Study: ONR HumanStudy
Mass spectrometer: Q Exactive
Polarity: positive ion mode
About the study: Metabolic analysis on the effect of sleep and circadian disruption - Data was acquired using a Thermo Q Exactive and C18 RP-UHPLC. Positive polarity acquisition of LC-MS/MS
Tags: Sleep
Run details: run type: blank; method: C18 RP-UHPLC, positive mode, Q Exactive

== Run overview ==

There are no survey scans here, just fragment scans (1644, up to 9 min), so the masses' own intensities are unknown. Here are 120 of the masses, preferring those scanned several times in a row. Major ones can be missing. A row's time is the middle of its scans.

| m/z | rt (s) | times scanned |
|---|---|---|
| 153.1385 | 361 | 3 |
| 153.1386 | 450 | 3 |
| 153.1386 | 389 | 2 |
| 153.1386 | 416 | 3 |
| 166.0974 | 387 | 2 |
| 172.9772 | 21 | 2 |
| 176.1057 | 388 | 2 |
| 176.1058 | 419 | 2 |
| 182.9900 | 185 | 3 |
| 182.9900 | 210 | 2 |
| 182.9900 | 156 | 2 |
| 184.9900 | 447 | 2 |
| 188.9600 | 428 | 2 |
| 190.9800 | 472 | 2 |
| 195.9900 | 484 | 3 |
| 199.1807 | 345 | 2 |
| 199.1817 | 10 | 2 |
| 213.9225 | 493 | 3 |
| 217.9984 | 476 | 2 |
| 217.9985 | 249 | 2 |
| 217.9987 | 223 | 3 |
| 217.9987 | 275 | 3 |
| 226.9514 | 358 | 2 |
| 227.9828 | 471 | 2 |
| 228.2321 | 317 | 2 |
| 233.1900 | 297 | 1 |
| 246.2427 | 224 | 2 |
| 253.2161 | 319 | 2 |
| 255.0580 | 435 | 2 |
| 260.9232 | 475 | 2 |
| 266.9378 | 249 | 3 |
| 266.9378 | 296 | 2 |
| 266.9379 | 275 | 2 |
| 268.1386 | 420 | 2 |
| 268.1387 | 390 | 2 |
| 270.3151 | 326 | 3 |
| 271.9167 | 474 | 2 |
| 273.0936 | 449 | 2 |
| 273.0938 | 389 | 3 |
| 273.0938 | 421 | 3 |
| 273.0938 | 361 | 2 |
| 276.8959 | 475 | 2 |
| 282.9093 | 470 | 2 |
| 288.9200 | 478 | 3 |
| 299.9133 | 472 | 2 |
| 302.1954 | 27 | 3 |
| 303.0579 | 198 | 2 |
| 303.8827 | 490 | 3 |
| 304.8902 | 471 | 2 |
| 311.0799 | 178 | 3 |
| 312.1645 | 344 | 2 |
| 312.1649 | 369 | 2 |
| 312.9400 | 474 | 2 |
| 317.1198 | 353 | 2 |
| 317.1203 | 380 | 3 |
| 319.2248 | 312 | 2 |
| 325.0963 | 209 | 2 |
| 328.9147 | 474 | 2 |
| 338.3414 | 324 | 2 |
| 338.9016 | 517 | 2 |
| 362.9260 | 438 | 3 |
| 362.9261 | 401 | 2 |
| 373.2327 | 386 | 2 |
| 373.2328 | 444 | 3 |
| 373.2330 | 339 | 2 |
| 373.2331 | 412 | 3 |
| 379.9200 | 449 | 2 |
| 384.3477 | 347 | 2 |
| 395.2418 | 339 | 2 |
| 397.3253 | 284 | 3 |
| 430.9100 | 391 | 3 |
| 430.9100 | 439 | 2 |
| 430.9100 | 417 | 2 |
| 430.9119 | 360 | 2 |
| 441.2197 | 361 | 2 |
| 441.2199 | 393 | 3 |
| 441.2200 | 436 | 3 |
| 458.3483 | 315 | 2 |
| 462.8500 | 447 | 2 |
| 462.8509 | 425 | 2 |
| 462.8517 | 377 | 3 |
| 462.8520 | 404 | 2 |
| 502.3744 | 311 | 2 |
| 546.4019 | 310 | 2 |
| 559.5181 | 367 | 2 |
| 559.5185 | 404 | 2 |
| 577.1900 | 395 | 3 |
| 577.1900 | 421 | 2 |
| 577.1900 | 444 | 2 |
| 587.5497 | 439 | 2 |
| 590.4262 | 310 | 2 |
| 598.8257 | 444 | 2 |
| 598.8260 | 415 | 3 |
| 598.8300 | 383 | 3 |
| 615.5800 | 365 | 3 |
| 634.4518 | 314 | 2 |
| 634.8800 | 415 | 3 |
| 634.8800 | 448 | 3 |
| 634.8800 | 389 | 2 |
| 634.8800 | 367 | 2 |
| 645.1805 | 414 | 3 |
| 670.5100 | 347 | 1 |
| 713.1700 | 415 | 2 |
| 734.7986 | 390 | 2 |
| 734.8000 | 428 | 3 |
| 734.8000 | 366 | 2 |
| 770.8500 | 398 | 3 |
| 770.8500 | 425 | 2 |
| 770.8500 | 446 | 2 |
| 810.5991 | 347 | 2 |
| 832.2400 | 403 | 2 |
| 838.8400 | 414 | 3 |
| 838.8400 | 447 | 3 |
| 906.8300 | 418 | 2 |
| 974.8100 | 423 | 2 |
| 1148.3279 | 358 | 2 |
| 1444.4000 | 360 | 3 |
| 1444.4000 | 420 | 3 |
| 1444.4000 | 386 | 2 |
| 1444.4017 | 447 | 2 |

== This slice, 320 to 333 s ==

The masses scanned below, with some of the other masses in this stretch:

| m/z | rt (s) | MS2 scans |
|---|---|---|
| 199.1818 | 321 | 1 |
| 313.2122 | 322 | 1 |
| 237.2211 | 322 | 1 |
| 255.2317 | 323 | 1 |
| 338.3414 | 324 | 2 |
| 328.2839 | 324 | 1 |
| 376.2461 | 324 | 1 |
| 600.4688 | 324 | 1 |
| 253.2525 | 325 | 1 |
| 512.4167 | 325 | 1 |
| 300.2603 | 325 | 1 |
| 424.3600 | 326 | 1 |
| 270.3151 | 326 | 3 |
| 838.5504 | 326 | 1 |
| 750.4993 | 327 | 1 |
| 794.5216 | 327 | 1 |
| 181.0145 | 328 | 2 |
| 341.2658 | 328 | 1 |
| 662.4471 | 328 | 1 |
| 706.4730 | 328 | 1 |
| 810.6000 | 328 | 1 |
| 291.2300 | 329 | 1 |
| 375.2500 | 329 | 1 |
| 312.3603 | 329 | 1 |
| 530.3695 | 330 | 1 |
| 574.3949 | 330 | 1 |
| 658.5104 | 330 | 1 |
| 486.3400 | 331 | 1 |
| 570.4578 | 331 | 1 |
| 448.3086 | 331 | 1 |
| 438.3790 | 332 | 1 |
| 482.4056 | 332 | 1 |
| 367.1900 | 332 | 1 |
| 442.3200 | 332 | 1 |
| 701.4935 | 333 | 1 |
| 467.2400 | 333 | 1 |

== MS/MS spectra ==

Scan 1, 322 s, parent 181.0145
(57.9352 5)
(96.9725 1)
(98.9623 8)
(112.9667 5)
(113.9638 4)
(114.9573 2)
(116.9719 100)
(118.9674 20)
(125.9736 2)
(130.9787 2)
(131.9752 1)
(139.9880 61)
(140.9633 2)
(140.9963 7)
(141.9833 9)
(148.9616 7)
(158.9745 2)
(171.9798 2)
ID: Reads as inorganic or metal-containing ion.

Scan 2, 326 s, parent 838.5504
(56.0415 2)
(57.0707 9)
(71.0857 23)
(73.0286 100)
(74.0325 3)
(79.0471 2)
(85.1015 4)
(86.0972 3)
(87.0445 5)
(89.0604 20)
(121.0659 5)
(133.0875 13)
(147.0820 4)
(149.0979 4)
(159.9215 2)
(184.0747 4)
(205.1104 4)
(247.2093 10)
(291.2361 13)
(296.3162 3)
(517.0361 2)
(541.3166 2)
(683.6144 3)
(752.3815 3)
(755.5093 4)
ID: Likely formula C42H76O15 ([M+NH4]+, ion C42H80NO15+).
Peaks: 57.0707 C4H9+; 71.0857 C5H11+; 73.0286 C3H5O2+; 87.0445 C4H7O2+; 89.0604 C4H9O2+; 121.0659 C8H9O+; 184.0747 C12H10NO+
Structure candidates for C42H76O15 [M+NH4]+, most likely first: CCCCCCCCCc1ccc(OCCOCCOCCOCCOCCOCCOCCOCCOCCOCCOCCOCCOCCC(=O)O)cc1 0.20; CCCCCCCCCc1ccc(OCCOCCOCCOCCOCCOCCOCCOCCOCCOCCOCCOCCOCCOC=O)cc1 (in silico) 0.13; CCCCCCCCCc1ccc(OCCOCCOCCOCCOCCOCCOCCOCCOCCOCCOCCOCCOCC(=O)OC)cc1 0.05; something else 0.62

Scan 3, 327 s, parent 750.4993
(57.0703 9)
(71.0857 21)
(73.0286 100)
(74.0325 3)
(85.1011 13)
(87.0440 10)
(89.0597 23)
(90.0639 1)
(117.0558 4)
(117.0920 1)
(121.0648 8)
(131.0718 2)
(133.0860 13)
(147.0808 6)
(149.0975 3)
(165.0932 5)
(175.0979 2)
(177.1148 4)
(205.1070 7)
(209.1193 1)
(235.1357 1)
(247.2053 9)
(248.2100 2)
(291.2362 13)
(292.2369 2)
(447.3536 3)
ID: Likely formula C38H68O13 ([M+NH4]+, ion C38H72NO13+). Likely class: Phenol ethers.
Peaks: 57.0703 C4H9+; 71.0857 C5H11+; 73.0286 C3H5O2+; 85.1011 C6H13+; 87.0440 C4H7O2+; 89.0597 C4H9O2+; 117.0558 C5H9O3+; 121.0648 C8H9O+; 133.0860 C6H13O3+; 147.0808 C10H11O+; 205.1070 C9H17O5+; 247.2053 C17H27O+
Structure candidates for C38H68O13 [M+NH4]+, most likely first: CCCCCCCCCc1ccc(OCCOCCOCCOCCOCCOCCOCCOCCOCCOCCOCCC(=O)O)cc1 0.13; CCCCCCCCCc1ccc(OCCOCCOCCOCCOCCOCCOCCOCCOCCOCCOCC(=O)OC)cc1 0.10; CCCCCCCCCc1ccc(OCCOCCOCCOCCOCCOCCOCCOCCOCCOCCOCCOC=O)cc1 (in silico) 0.10; something else 0.67

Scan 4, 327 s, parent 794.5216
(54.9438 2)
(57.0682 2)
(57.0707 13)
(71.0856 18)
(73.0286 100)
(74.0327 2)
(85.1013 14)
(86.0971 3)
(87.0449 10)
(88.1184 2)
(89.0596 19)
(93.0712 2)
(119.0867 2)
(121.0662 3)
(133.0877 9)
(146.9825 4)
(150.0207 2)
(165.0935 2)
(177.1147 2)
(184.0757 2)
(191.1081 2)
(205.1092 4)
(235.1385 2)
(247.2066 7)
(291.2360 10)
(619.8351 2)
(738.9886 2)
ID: Likely formula C40H72O14 ([M+NH4]+, ion C40H76NO14+).
Peaks: 57.0707 C4H9+; 71.0856 C5H11+; 73.0286 C3H5O2+; 85.1013 C6H13+; 87.0449 C4H7O2+; 89.0596 C4H9O2+; 247.2066 C17H27O+
Structure candidates for C40H72O14 [M+NH4]+, most likely first: CCCCCCCCCc1ccc(OCCOCCOCCOCCOCCOCCOCCOCCOCCOCCOCCOCC(=O)OC)cc1 0.12; CCCCCCCCCc1ccc(OCCOCCOCCOCCOCCOCCOCCOCCOCCOCCOCCOCCC(=O)O)cc1 0.10; CCCCCCCCCc1ccc(OCCOCCOCCOCCOCCOCCOCCOCCOCCOCCOCCOCCOC=O)cc1 (in silico) 0.06; something else 0.72

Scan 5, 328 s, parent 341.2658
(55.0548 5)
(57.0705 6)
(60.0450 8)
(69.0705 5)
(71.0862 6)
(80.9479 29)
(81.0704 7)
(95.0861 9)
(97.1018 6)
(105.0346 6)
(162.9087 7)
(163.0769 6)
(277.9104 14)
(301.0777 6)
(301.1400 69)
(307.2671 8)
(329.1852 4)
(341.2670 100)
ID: Composition C18H38NaO4+; not identified further. This ion alone may not settle the call. Much of the strong signal is not assigned to this ion.

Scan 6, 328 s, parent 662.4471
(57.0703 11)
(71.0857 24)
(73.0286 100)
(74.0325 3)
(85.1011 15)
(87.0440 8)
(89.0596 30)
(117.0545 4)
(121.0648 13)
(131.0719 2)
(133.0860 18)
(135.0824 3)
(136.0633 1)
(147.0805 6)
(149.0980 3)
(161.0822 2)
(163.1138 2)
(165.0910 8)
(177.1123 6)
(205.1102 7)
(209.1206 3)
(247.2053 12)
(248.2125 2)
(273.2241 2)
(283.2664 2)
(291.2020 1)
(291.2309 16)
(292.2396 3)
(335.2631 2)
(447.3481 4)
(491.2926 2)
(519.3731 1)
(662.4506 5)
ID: Likely formula C34H60O11 ([M+NH4]+, ion C34H64NO11+). Likely class: Benzene and substituted derivatives.
Peaks: 57.0703 C4H9+; 71.0857 C5H11+; 73.0286 C3H5O2+; 85.1011 C6H13+; 87.0440 C4H7O2+; 89.0596 C4H9O2+; 121.0648 C8H9O+; 133.0860 C6H13O3+; 147.0805 C10H11O+; 165.0910 C10H13O2+; 177.1123 C8H17O4+; 247.2053 C17H27O+; 291.2309 C19H31O2+; 662.4506 precursor
Structure candidates for C34H60O11 [M+NH4]+, most likely first: CCCCCCCCCc1ccc(OCCOCCOCCOCCOCCOCCOCCOCCOCCOC=O)cc1 (in silico) 0.14; CCCCCCCCCc1ccc(OCCOCCOCCOCCOCCOCCOCCOCCOCCC(=O)O)cc1 0.13; CCCCCCCCCc1ccc(OCCOCCOCCOCCOCCOCCOCCOCCOCC(=O)OC)cc1 0.05; something else 0.68

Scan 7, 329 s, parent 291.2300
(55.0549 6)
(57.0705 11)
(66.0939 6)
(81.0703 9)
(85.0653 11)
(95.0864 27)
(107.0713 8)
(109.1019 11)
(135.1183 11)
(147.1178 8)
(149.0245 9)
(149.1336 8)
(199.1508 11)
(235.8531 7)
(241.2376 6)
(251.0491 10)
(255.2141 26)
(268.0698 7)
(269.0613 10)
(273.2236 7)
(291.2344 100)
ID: Ion formula probably C19H31O2+.

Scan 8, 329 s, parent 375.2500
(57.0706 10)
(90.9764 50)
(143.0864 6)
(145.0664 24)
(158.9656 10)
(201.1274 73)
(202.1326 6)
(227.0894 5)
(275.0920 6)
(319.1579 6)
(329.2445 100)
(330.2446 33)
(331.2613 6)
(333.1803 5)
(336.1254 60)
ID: Losses from the precursor: CH2O2 to 329.2445.

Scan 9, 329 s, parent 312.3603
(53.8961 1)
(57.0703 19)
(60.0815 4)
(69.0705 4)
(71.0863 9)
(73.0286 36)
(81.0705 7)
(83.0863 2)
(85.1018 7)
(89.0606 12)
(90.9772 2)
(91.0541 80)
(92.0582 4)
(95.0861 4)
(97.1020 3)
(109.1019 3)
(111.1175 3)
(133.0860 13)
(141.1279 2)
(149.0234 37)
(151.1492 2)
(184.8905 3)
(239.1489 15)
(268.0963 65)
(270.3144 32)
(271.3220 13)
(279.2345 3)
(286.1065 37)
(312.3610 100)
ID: Losses from the precursor: C3H6 to 270.3144.

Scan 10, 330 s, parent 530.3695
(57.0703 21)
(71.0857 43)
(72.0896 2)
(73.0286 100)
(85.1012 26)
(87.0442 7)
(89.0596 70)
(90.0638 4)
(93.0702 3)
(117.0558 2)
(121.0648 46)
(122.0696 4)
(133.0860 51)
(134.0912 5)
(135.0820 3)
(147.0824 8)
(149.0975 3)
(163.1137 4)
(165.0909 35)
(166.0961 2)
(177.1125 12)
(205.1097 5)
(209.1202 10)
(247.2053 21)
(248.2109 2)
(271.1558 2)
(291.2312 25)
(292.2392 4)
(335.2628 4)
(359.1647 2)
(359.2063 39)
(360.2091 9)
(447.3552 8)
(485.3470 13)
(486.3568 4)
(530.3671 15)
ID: Tentatively CCCCCCCCc1ccc(OCCOCCOCCOCCOCCOCCOCC=O)cc1 or a related isomer (C28H48O8, [M+NH4]+).
Peaks: 57.0703 C4H9+; 71.0857 C5H11+; 73.0286 C3H5O2+; 85.1012 C6H13+; 87.0442 C4H7O2+; 121.0648 C8H9O+; 165.0909 C10H13O2+; 247.2053 C17H27O+; 291.2312 C19H31O2+; 359.2063 C18H31O7+; 485.3470 C27H49O7+; 530.3671 precursor

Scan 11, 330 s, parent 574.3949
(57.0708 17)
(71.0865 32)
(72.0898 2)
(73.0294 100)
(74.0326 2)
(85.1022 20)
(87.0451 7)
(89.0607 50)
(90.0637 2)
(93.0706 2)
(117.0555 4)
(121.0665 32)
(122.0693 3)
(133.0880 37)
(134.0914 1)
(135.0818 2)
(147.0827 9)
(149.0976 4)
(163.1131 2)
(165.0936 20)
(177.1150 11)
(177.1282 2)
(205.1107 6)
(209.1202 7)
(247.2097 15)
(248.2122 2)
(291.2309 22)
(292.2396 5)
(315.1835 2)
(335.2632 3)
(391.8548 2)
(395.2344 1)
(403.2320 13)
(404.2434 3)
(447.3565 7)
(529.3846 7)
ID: Ion formula probably C30H56NO9+.
Peaks: 57.0708 C4H9+; 71.0865 C5H11+; 73.0294 C3H5O2+; 85.1022 C6H13+; 87.0451 C4H7O2+; 89.0607 C4H9O2+; 117.0555 C5H9O3+; 291.2309 C19H31O2+; 403.2320 C20H35O8+

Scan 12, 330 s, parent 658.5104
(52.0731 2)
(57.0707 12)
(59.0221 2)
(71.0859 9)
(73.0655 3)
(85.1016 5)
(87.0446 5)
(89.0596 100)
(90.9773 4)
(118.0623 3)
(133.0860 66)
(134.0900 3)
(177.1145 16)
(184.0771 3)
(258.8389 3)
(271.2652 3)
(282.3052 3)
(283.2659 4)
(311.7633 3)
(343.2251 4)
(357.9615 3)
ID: Tentatively C13-Alcohol-10-ethoxylate, CCCCCCCCCCCCCOCCOCCOCCOCCOCCOCCOCCOCCOCCOCCO or a related isomer (C33H68O11, [M+NH4]+). Likely class: Organooxygen compounds.
Peaks: 57.0707 C4H9+; 71.0859 C5H11+; 85.1016 C6H13+; 87.0446 C4H7O2+; 89.0596 C4H9O2+; 133.0860 C6H13O3+
Structure candidates for C33H68O11 [M+NH4]+, most likely first: C13-Alcohol-10-ethoxylate, CCCCCCCCCCCCCOCCOCCOCCOCCOCCOCCOCCOCCOCCOCCO 0.38; CC(C)CCCCCCCCCCOCCOCCOCCOCCOCCOCCOCCOCCOCCOCCO 0.04; something else 0.58

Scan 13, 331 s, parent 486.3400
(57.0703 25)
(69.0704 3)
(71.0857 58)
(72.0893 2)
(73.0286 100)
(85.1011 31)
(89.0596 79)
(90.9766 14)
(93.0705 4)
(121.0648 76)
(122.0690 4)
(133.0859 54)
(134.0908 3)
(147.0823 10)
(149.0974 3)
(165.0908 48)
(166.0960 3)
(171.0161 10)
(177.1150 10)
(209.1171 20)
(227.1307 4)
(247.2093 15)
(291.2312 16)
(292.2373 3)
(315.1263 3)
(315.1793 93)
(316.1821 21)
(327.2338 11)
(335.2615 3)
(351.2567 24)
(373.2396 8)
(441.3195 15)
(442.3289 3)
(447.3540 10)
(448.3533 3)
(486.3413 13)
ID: Ion formula probably C26H48NO7+.
Peaks: 57.0703 C4H9+; 71.0857 C5H11+; 73.0286 C3H5O2+; 85.1011 C6H13+; 121.0648 C8H9O+; 165.0908 C10H13O2+; 209.1171 C12H17O3+; 291.2312 C19H31O2+; 315.1793 C16H27O6+; 373.2396 C23H33O4+; 441.3195 C25H45O6+; 486.3413 precursor

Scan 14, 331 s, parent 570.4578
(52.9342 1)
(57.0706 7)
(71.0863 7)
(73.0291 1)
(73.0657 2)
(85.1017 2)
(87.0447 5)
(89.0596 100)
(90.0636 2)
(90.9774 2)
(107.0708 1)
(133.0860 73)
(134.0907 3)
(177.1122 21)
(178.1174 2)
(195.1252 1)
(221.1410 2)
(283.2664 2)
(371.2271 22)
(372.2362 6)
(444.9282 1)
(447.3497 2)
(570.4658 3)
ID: Likely formula C29H60O9 ([M+NH4]+, ion C29H64NO9+). Likely class: Organooxygen compounds.
Peaks: 57.0706 C4H9+; 71.0863 C5H11+; 87.0447 C4H7O2+; 89.0596 C4H9O2+; 133.0860 C6H13O3+; 177.1122 C8H17O4+; 371.2271 C16H35O9+
Structure candidates for C29H60O9 [M+NH4]+, most likely first: CCCCCCCCCCCC(C)OCCOCCOCCOCCOCCOCCOCCOCCO 0.26; CCCCCCCCCCCCCOCCOCCOCCOCCOCCOCCOCCOCCO 0.14; CCCCCCCCCCC(CC)OCCOCCOCCOCCOCCOCCOCCOCCO (in silico) 0.04; CCCCCCC(CCCCCC)OCCOCCOCCOCCOCCOCCOCCOCCO (in silico) 0.03; something else 0.53

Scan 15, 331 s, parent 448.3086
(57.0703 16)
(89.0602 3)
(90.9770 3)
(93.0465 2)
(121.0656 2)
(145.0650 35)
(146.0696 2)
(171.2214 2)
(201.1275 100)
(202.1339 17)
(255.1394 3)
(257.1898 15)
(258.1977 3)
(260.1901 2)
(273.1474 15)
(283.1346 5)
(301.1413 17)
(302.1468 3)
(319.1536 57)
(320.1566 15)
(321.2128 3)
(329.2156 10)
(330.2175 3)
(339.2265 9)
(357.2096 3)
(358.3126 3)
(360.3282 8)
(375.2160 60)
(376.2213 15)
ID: Ranked ion formulas (unconfirmed): C26H42NO5+, score 0.12.

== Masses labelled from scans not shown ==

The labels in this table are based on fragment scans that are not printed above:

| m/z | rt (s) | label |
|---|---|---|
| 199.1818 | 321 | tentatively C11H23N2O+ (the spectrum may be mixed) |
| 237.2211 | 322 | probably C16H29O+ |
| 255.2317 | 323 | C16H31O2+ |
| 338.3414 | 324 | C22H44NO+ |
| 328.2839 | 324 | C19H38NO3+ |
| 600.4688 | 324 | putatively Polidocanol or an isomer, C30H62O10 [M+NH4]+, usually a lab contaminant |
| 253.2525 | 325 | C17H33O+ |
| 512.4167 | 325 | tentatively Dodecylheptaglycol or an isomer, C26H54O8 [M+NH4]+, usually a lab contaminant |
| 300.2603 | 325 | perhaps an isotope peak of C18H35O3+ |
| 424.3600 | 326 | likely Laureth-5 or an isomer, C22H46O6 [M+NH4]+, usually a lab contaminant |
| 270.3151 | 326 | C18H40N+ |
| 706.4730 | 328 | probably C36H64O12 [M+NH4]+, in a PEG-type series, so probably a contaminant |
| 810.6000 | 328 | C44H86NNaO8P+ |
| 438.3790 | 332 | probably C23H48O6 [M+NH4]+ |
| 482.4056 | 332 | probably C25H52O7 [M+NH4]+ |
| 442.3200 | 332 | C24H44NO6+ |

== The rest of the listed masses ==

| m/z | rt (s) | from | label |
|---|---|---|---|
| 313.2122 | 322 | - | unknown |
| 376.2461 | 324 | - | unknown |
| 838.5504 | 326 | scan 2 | probably C42H76O15 [M+NH4]+, in a PEG-type series, so probably a contaminant |
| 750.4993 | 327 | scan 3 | probably C38H68O13 [M+NH4]+, in a PEG-type series, so probably a contaminant |
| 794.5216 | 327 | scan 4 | probably C40H72O14 [M+NH4]+, in a PEG-type series, so probably a contaminant |
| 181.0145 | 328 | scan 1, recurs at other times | probably an inorganic or metal-containing ion (perhaps background, or a peak's tail) |
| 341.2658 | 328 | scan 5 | probably C18H38NaO4+ (the spectrum may be mixed) |
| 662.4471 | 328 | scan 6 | probably C34H60O11 [M+NH4]+, in a PEG-type series, so probably a contaminant |
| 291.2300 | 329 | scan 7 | tentatively C19H31O2+ |
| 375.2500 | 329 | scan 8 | unknown |
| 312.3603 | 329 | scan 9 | unknown |
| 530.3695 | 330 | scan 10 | tentatively CCCCCCCCc1ccc(OCCOCCOCCOCCOCCOCCOCC=O)cc1 or an isomer, C28H48O8 [M+NH4]+, usually a lab contaminant |
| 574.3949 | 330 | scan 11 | tentatively C30H56NO9+, in a PEG-type series, so probably a contaminant |
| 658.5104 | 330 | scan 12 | tentatively C13-Alcohol-10-ethoxylate or an isomer, C33H68O11 [M+NH4]+, usually a lab contaminant |
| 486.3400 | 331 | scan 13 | tentatively C26H48NO7+, in a PEG-type series, so probably a contaminant |
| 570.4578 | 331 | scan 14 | probably C29H60O9 [M+NH4]+ |
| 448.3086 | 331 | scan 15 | unknown |
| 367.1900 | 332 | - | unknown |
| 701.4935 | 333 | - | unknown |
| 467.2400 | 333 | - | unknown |